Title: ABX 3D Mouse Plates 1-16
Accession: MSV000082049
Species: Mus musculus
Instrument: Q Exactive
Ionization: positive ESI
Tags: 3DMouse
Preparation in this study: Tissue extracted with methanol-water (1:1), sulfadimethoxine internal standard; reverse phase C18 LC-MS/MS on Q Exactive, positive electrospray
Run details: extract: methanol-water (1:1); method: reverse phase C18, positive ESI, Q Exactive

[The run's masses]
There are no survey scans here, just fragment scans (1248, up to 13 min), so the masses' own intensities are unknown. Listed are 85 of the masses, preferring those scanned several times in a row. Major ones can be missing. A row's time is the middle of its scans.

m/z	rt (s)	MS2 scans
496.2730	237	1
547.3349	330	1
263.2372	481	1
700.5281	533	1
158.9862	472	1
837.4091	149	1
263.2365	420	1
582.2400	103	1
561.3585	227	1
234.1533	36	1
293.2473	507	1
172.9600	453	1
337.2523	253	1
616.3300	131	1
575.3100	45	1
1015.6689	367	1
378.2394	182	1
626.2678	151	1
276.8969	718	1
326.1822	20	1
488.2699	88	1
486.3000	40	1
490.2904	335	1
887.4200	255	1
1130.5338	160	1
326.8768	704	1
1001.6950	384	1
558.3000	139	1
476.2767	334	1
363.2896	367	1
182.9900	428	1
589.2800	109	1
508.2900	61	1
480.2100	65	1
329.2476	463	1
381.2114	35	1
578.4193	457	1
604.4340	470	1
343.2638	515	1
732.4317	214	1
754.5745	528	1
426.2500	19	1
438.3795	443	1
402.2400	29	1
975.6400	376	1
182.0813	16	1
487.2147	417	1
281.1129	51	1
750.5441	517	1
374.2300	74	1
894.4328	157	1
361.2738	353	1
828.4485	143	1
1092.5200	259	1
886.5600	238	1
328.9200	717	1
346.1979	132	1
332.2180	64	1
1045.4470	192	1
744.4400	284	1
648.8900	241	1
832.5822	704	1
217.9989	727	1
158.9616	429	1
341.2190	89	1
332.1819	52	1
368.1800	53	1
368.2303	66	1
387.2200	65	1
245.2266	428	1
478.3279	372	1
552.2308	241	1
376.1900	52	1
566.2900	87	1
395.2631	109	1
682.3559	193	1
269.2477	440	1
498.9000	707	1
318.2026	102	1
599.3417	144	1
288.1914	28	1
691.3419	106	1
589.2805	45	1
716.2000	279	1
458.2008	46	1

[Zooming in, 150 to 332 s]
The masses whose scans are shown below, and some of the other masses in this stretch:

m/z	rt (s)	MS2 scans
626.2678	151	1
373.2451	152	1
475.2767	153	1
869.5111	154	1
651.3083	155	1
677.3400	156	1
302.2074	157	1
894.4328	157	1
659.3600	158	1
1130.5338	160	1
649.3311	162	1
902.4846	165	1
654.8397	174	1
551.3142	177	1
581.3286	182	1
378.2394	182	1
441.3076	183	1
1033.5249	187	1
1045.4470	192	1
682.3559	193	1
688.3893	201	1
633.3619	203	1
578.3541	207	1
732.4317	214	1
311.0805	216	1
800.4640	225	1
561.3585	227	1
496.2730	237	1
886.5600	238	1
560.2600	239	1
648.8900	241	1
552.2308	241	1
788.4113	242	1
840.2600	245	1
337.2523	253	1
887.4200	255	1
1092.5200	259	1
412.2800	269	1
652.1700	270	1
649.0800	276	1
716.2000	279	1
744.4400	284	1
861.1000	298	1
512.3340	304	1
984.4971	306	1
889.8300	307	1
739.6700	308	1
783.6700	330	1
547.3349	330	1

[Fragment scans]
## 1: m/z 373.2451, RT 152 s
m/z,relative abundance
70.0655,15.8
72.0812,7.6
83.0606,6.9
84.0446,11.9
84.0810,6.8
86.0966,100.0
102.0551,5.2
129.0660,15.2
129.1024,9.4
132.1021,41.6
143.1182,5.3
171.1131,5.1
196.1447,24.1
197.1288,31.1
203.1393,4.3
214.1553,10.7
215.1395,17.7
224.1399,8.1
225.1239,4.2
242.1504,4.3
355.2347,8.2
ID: Ion C17H33N4O5+, likely [M+H]+ of C17H32N4O5; structure open. Confidence 0.98.
Possible structures for C17H32N4O5 [M+H]+ (probability):
Gln-Ile-Leu, CCC(C)C(NC(=O)C(N)CCC(N)=O)C(=O)NC(CC(C)C)C(=O)O, p=8%
Gln-Leu-Ile, CCC(C)C(NC(=O)C(CC(C)C)NC(=O)C(N)CCC(N)=O)C(=O)O, p=5%
Gln-Leu-Leu, CC(C)CC(NC(=O)C(CC(C)C)NC(=O)C(N)CCC(N)=O)C(=O)O, p=5%
something else, p=82%
Assigned peaks:
m/z 355.2347 C17H31N4O4+ loss of H2O
m/z 242.1504 C11H20N3O3+
m/z 225.1239 C11H17N2O3+
m/z 224.1399 C11H18N3O2+
m/z 215.1395 C10H19N2O3+
m/z 214.1553 C10H20N3O2+
m/z 203.1393 C9H19N2O3+
m/z 197.1288 C10H17N2O2+
m/z 196.1447 C10H18N3O+
m/z 171.1131 C8H15N2O2+
m/z 143.1182 C7H15N2O+
m/z 132.1021 C6H14NO2+
m/z 129.0660 C5H9N2O2+
m/z 102.0551 C4H8NO2+
m/z 86.0966 C5H12N+
m/z 84.0810 C5H10N+
m/z 84.0446 C4H6NO+
m/z 83.0606 C4H7N2+
m/z 72.0812 C4H10N+
m/z 70.0655 C4H8N+

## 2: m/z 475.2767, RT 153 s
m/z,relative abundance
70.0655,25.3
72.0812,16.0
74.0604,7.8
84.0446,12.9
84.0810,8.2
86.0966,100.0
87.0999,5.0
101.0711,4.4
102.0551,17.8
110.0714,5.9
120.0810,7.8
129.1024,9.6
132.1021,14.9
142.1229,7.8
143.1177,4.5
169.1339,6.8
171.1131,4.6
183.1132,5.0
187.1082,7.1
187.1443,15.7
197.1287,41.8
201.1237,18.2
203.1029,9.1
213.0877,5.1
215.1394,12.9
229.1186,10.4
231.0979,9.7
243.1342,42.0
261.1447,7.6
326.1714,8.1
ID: Ion C21H39N4O8+, likely [M+H]+ of C21H38N4O8; structure open. Confidence 0.87.
Assigned peaks:
m/z 326.1714 C15H24N3O5+
m/z 261.1447 C11H21N2O5+
m/z 243.1342 C11H19N2O4+
m/z 231.0979 C9H15N2O5+
m/z 229.1186 C10H17N2O4+
m/z 215.1394 C10H19N2O3+
m/z 213.0877 C9H13N2O4+
m/z 203.1029 C8H15N2O4+
m/z 201.1237 C9H17N2O3+
m/z 197.1287 C10H17N2O2+
m/z 187.1443 C9H19N2O2+
m/z 187.1082 C8H15N2O3+
m/z 183.1132 C9H15N2O2+
m/z 171.1131 C8H15N2O2+
m/z 169.1339 C9H17N2O+
m/z 143.1177 C7H15N2O+
m/z 142.1229 C8H16NO+
m/z 132.1021 C6H14NO2+
m/z 120.0810 C8H10N+
m/z 110.0714 C5H8N3+
m/z 102.0551 C4H8NO2+
m/z 101.0711 C4H9N2O+
m/z 86.0966 C5H12N+
m/z 84.0810 C5H10N+
m/z 84.0446 C4H6NO+
m/z 74.0604 C3H8NO+
m/z 72.0812 C4H10N+
m/z 70.0655 C4H8N+

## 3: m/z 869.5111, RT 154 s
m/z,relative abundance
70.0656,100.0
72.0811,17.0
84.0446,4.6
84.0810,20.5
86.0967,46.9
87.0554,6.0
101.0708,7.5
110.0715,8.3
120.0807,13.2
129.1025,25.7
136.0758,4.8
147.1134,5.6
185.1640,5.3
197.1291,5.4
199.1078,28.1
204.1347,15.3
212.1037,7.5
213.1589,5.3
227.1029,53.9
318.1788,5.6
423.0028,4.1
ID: Best ion formula, uncertain: C39H69N10O12+. Confidence 0.78.
Assigned peaks:
m/z 227.1029 C10H15N2O4+
m/z 212.1037 C9H14N3O3+
m/z 204.1347 C8H18N3O3+
m/z 199.1078 C9H15N2O3+
m/z 197.1291 C10H17N2O2+
m/z 147.1134 C6H15N2O2+
m/z 136.0758 C8H10NO+
m/z 120.0807 C8H10N+
m/z 110.0715 C5H8N3+
m/z 101.0708 C4H9N2O+
m/z 87.0554 C3H7N2O+
m/z 86.0967 C5H12N+
m/z 84.0810 C5H10N+
m/z 84.0446 C4H6NO+
m/z 72.0811 C4H10N+
m/z 70.0656 C4H8N+

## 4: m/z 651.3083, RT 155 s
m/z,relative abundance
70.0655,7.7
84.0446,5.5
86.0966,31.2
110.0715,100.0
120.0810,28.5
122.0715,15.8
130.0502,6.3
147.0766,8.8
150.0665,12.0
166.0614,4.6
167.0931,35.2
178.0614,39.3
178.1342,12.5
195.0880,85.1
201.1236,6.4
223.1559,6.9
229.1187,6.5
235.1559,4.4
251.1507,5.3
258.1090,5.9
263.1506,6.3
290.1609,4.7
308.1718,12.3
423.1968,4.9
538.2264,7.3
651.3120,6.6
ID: By mass alone: 167.0931 C7H11N4O+, 147.0766 C5H11N2O3+, 130.0502 C5H8NO3+, 122.0715 C6H8N3+, 120.0810 C8H10N+, 110.0715 C5H8N3+, 86.0966 C5H12N+, 84.0446 C4H6NO+, 70.0655 C4H8N+.

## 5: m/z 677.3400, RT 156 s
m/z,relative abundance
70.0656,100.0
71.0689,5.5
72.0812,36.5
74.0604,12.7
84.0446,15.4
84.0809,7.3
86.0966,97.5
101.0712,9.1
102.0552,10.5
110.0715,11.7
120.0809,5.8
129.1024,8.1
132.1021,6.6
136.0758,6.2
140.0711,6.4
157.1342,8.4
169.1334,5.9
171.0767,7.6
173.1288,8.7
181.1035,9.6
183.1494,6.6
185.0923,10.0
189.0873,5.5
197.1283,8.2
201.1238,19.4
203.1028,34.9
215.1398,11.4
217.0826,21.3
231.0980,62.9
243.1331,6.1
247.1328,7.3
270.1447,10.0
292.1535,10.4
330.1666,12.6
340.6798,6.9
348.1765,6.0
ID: By mass alone: 173.1288 C8H17N2O2+, 171.0767 C7H11N2O3+, 157.1342 C8H17N2O+, 140.0711 C7H10NO2+, 136.0758 C8H10NO+, 132.1021 C6H14NO2+, 120.0809 C8H10N+, 110.0715 C5H8N3+, 102.0552 C4H8NO2+, 101.0712 C4H9N2O+, 86.0966 C5H12N+, 84.0809 C5H10N+, 84.0446 C4H6NO+, 74.0604 C3H8NO+, 72.0812 C4H10N+, 70.0656 C4H8N+.

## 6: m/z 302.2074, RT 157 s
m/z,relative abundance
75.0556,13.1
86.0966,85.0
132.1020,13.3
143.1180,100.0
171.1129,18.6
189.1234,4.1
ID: Ion C14H28N3O4+, likely [M+H]+ of C14H27N3O4; structure open. Confidence 0.99.
Possible structures for C14H27N3O4 [M+H]+ (probability):
Gly-Ile-Ile, CCC(C)C(NC(=O)C(NC(=O)CN)C(C)CC)C(=O)O, p=17%
Gly-Leu-Ile, CCC(C)C(NC(=O)C(CC(C)C)NC(=O)CN)C(=O)O, p=5%
Gly-Ile-Leu, CCC(C)C(NC(=O)CN)C(=O)NC(CC(C)C)C(=O)O, p=4%
something else, p=74%
Assigned peaks:
m/z 189.1234 C8H17N2O3+
m/z 171.1129 C8H15N2O2+
m/z 143.1180 C7H15N2O+
m/z 132.1020 C6H14NO2+
m/z 86.0966 C5H12N+
m/z 75.0556 C2H7N2O+

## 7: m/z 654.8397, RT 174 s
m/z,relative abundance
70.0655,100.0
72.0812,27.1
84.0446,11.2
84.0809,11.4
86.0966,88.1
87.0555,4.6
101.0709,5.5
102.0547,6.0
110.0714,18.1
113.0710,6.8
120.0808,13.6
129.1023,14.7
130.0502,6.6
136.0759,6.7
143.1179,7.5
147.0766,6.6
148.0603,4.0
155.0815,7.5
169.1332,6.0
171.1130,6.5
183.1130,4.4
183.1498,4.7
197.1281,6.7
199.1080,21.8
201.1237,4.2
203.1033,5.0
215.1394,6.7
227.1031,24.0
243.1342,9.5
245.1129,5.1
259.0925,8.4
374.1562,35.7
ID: By mass alone: 171.1130 C8H15N2O2+, 147.0766 C5H11N2O3+, 143.1179 C7H15N2O+, 136.0759 C8H10NO+, 130.0502 C5H8NO3+, 120.0808 C8H10N+, 113.0710 C5H9N2O+, 110.0714 C5H8N3+, 102.0547 C4H8NO2+, 101.0709 C4H9N2O+, 86.0966 C5H12N+, 84.0809 C5H10N+, 84.0446 C4H6NO+, 72.0812 C4H10N+, 70.0655 C4H8N+.

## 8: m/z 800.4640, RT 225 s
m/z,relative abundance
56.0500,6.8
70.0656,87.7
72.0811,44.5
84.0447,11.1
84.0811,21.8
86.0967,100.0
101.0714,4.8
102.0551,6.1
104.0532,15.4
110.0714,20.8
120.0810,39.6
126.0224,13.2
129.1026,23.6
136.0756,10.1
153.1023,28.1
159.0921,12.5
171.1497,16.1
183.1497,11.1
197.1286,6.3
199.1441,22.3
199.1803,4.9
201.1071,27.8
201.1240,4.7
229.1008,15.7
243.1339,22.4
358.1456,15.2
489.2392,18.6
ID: By mass alone: 171.1497 C9H19N2O+, 159.0921 C10H11N2+, 153.1023 C8H13N2O+, 136.0756 C8H10NO+, 120.0810 C8H10N+, 110.0714 C5H8N3+, 102.0551 C4H8NO2+, 86.0967 C5H12N+, 84.0811 C5H10N+, 84.0447 C4H6NO+, 72.0811 C4H10N+, 70.0656 C4H8N+, 56.0500 C3H6N+.

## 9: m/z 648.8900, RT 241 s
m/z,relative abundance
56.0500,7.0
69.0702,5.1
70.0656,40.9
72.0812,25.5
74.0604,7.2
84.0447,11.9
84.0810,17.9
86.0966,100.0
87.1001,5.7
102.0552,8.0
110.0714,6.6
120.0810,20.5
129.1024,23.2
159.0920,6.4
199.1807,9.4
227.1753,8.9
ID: By mass alone: 159.0920 C10H11N2+, 120.0810 C8H10N+, 110.0714 C5H8N3+, 102.0552 C4H8NO2+, 86.0966 C5H12N+, 84.0810 C5H10N+, 84.0447 C4H6NO+, 74.0604 C3H8NO+, 72.0812 C4H10N+, 70.0656 C4H8N+, 69.0702 C5H9+, 56.0500 C3H6N+.

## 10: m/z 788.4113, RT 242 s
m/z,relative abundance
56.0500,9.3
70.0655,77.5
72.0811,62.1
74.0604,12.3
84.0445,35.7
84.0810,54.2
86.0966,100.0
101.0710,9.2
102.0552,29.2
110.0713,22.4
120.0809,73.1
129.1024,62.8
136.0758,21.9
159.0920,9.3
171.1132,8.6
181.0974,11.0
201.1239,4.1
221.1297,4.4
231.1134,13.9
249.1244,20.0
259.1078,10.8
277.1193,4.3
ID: By mass alone: 171.1132 C8H15N2O2+, 159.0920 C10H11N2+, 136.0758 C8H10NO+, 120.0809 C8H10N+, 110.0713 C5H8N3+, 102.0552 C4H8NO2+, 101.0710 C4H9N2O+, 86.0966 C5H12N+, 84.0810 C5H10N+, 84.0445 C4H6NO+, 74.0604 C3H8NO+, 72.0811 C4H10N+, 70.0655 C4H8N+, 56.0500 C3H6N+.

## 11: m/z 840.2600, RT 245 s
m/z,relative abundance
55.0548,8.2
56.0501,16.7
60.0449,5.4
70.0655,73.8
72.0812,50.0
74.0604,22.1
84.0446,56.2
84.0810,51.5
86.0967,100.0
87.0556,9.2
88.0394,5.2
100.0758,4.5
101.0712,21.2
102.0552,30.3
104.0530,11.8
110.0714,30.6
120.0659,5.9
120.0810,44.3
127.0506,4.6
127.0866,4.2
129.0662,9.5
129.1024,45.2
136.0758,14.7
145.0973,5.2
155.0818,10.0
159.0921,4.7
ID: By mass alone: 155.0818 C7H11N2O2+, 145.0973 C6H13N2O2+, 136.0758 C8H10NO+, 129.0662 C5H9N2O2+, 120.0810 C8H10N+, 120.0659 C4H10NO3+, 110.0714 C5H8N3+, 102.0552 C4H8NO2+, 101.0712 C4H9N2O+, 88.0394 C3H6NO2+, 87.0556 C3H7N2O+, 86.0967 C5H12N+, 84.0810 C5H10N+, 84.0446 C4H6NO+, 74.0604 C3H8NO+, 72.0812 C4H10N+, 70.0655 C4H8N+, 60.0449 C2H6NO+, 56.0501 C3H6N+, 55.0548 C4H7+.

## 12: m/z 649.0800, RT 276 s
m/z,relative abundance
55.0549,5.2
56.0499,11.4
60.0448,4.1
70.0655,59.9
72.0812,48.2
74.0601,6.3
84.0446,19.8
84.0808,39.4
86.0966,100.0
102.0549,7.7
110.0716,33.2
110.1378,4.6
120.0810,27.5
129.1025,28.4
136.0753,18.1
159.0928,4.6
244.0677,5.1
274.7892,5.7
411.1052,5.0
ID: By mass alone: 120.0810 C8H10N+, 110.0716 C5H8N3+, 102.0549 C4H8NO2+, 86.0966 C5H12N+, 84.0808 C5H10N+, 84.0446 C4H6NO+, 74.0601 C3H8NO+, 72.0812 C4H10N+, 70.0655 C4H8N+, 56.0499 C3H6N+, 55.0549 C4H7+.

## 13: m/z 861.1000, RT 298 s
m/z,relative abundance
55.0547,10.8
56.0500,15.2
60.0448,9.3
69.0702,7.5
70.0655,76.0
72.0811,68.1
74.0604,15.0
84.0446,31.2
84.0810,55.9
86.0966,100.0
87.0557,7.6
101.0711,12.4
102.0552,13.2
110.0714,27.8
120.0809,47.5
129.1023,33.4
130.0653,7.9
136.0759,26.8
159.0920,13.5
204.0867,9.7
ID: By mass alone: 159.0920 C10H11N2+, 136.0759 C8H10NO+, 130.0653 C9H8N+, 120.0809 C8H10N+, 110.0714 C5H8N3+, 102.0552 C4H8NO2+, 101.0711 C4H9N2O+, 87.0557 C3H7N2O+, 86.0966 C5H12N+, 84.0810 C5H10N+, 84.0446 C4H6NO+, 74.0604 C3H8NO+, 72.0811 C4H10N+, 70.0655 C4H8N+, 69.0702 C5H9+, 60.0448 C2H6NO+, 56.0500 C3H6N+, 55.0547 C4H7+.

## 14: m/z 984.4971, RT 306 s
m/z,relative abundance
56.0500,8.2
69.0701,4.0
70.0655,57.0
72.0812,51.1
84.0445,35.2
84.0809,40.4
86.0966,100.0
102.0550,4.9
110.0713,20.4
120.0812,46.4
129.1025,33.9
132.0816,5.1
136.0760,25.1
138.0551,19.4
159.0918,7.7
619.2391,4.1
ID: By mass alone: 159.0918 C10H11N2+, 138.0551 C7H8NO2+, 136.0760 C8H10NO+, 132.0816 C9H10N+, 120.0812 C8H10N+, 110.0713 C5H8N3+, 86.0966 C5H12N+, 84.0809 C5H10N+, 84.0445 C4H6NO+, 72.0812 C4H10N+, 70.0655 C4H8N+, 56.0500 C3H6N+.

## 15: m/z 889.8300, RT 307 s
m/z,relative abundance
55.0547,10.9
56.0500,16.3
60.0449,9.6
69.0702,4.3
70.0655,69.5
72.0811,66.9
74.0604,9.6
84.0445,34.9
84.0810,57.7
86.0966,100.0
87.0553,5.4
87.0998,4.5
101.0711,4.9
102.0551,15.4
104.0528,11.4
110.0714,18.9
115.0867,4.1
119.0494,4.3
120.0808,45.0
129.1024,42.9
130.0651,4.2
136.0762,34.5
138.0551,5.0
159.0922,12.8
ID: By mass alone: 159.0922 C10H11N2+, 138.0551 C7H8NO2+, 136.0762 C8H10NO+, 120.0808 C8H10N+, 110.0714 C5H8N3+, 102.0551 C4H8NO2+, 87.0553 C3H7N2O+, 86.0966 C5H12N+, 84.0810 C5H10N+, 84.0445 C4H6NO+, 74.0604 C3H8NO+, 72.0811 C4H10N+, 70.0655 C4H8N+, 60.0449 C2H6NO+, 56.0500 C3H6N+, 55.0547 C4H7+.

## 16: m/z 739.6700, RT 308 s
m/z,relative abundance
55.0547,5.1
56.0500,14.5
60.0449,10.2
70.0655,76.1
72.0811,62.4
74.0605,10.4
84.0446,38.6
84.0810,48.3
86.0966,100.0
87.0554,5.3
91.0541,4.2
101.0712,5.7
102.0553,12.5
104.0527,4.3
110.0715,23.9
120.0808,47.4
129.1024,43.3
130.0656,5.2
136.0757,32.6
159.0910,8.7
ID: By mass alone: 136.0757 C8H10NO+, 130.0656 C9H8N+, 120.0808 C8H10N+, 110.0715 C5H8N3+, 102.0553 C4H8NO2+, 101.0712 C4H9N2O+, 87.0554 C3H7N2O+, 86.0966 C5H12N+, 84.0810 C5H10N+, 84.0446 C4H6NO+, 74.0605 C3H8NO+, 72.0811 C4H10N+, 70.0655 C4H8N+, 60.0449 C2H6NO+, 56.0500 C3H6N+, 55.0547 C4H7+. Tentative formulas, best first: C48H87N2O3+, score 0.22.

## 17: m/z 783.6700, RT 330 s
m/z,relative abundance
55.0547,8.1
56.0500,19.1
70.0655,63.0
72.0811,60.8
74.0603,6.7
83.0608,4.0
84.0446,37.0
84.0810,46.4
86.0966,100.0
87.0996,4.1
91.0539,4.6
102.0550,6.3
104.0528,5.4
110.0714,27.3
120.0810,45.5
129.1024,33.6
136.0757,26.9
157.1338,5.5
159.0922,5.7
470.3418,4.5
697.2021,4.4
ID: By mass alone: 159.0922 C10H11N2+, 157.1338 C8H17N2O+, 136.0757 C8H10NO+, 120.0810 C8H10N+, 110.0714 C5H8N3+, 102.0550 C4H8NO2+, 86.0966 C5H12N+, 84.0810 C5H10N+, 84.0446 C4H6NO+, 74.0603 C3H8NO+, 72.0811 C4H10N+, 70.0655 C4H8N+, 56.0500 C3H6N+, 55.0547 C4H7+.

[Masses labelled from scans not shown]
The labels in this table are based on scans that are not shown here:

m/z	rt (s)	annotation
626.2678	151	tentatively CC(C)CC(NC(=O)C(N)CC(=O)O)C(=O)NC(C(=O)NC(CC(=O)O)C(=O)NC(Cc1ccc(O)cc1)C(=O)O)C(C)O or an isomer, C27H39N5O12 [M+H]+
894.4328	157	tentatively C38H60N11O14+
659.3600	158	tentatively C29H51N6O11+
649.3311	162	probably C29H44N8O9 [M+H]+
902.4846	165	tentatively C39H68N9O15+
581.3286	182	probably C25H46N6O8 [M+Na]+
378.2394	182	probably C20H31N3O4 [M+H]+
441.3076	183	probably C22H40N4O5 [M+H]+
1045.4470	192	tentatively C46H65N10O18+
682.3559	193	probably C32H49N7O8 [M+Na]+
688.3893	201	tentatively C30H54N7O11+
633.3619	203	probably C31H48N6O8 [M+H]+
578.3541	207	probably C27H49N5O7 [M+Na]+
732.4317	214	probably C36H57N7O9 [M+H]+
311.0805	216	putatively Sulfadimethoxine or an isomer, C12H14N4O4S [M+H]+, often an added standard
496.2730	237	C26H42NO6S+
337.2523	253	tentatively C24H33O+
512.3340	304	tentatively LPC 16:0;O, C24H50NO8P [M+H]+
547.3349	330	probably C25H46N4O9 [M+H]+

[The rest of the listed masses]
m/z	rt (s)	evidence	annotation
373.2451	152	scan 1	probably C17H32N4O5 [M+H]+
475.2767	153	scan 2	probably C21H38N4O8 [M+H]+
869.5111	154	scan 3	tentatively C39H69N10O12+
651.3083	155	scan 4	unlabelled
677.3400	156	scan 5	unlabelled
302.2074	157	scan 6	probably C14H27N3O4 [M+H]+
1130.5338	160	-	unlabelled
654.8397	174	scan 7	unlabelled
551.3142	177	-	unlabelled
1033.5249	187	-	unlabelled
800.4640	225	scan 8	unlabelled
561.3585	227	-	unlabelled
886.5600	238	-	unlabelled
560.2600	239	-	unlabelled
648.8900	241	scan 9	unlabelled
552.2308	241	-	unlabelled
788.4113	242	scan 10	unlabelled
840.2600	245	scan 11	unlabelled
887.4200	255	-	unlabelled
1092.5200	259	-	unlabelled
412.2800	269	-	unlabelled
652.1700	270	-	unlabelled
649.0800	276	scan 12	unlabelled
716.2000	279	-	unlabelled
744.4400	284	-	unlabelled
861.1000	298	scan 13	unlabelled
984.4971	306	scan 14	unlabelled
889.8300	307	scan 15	unlabelled
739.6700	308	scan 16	unlabelled
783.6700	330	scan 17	unlabelled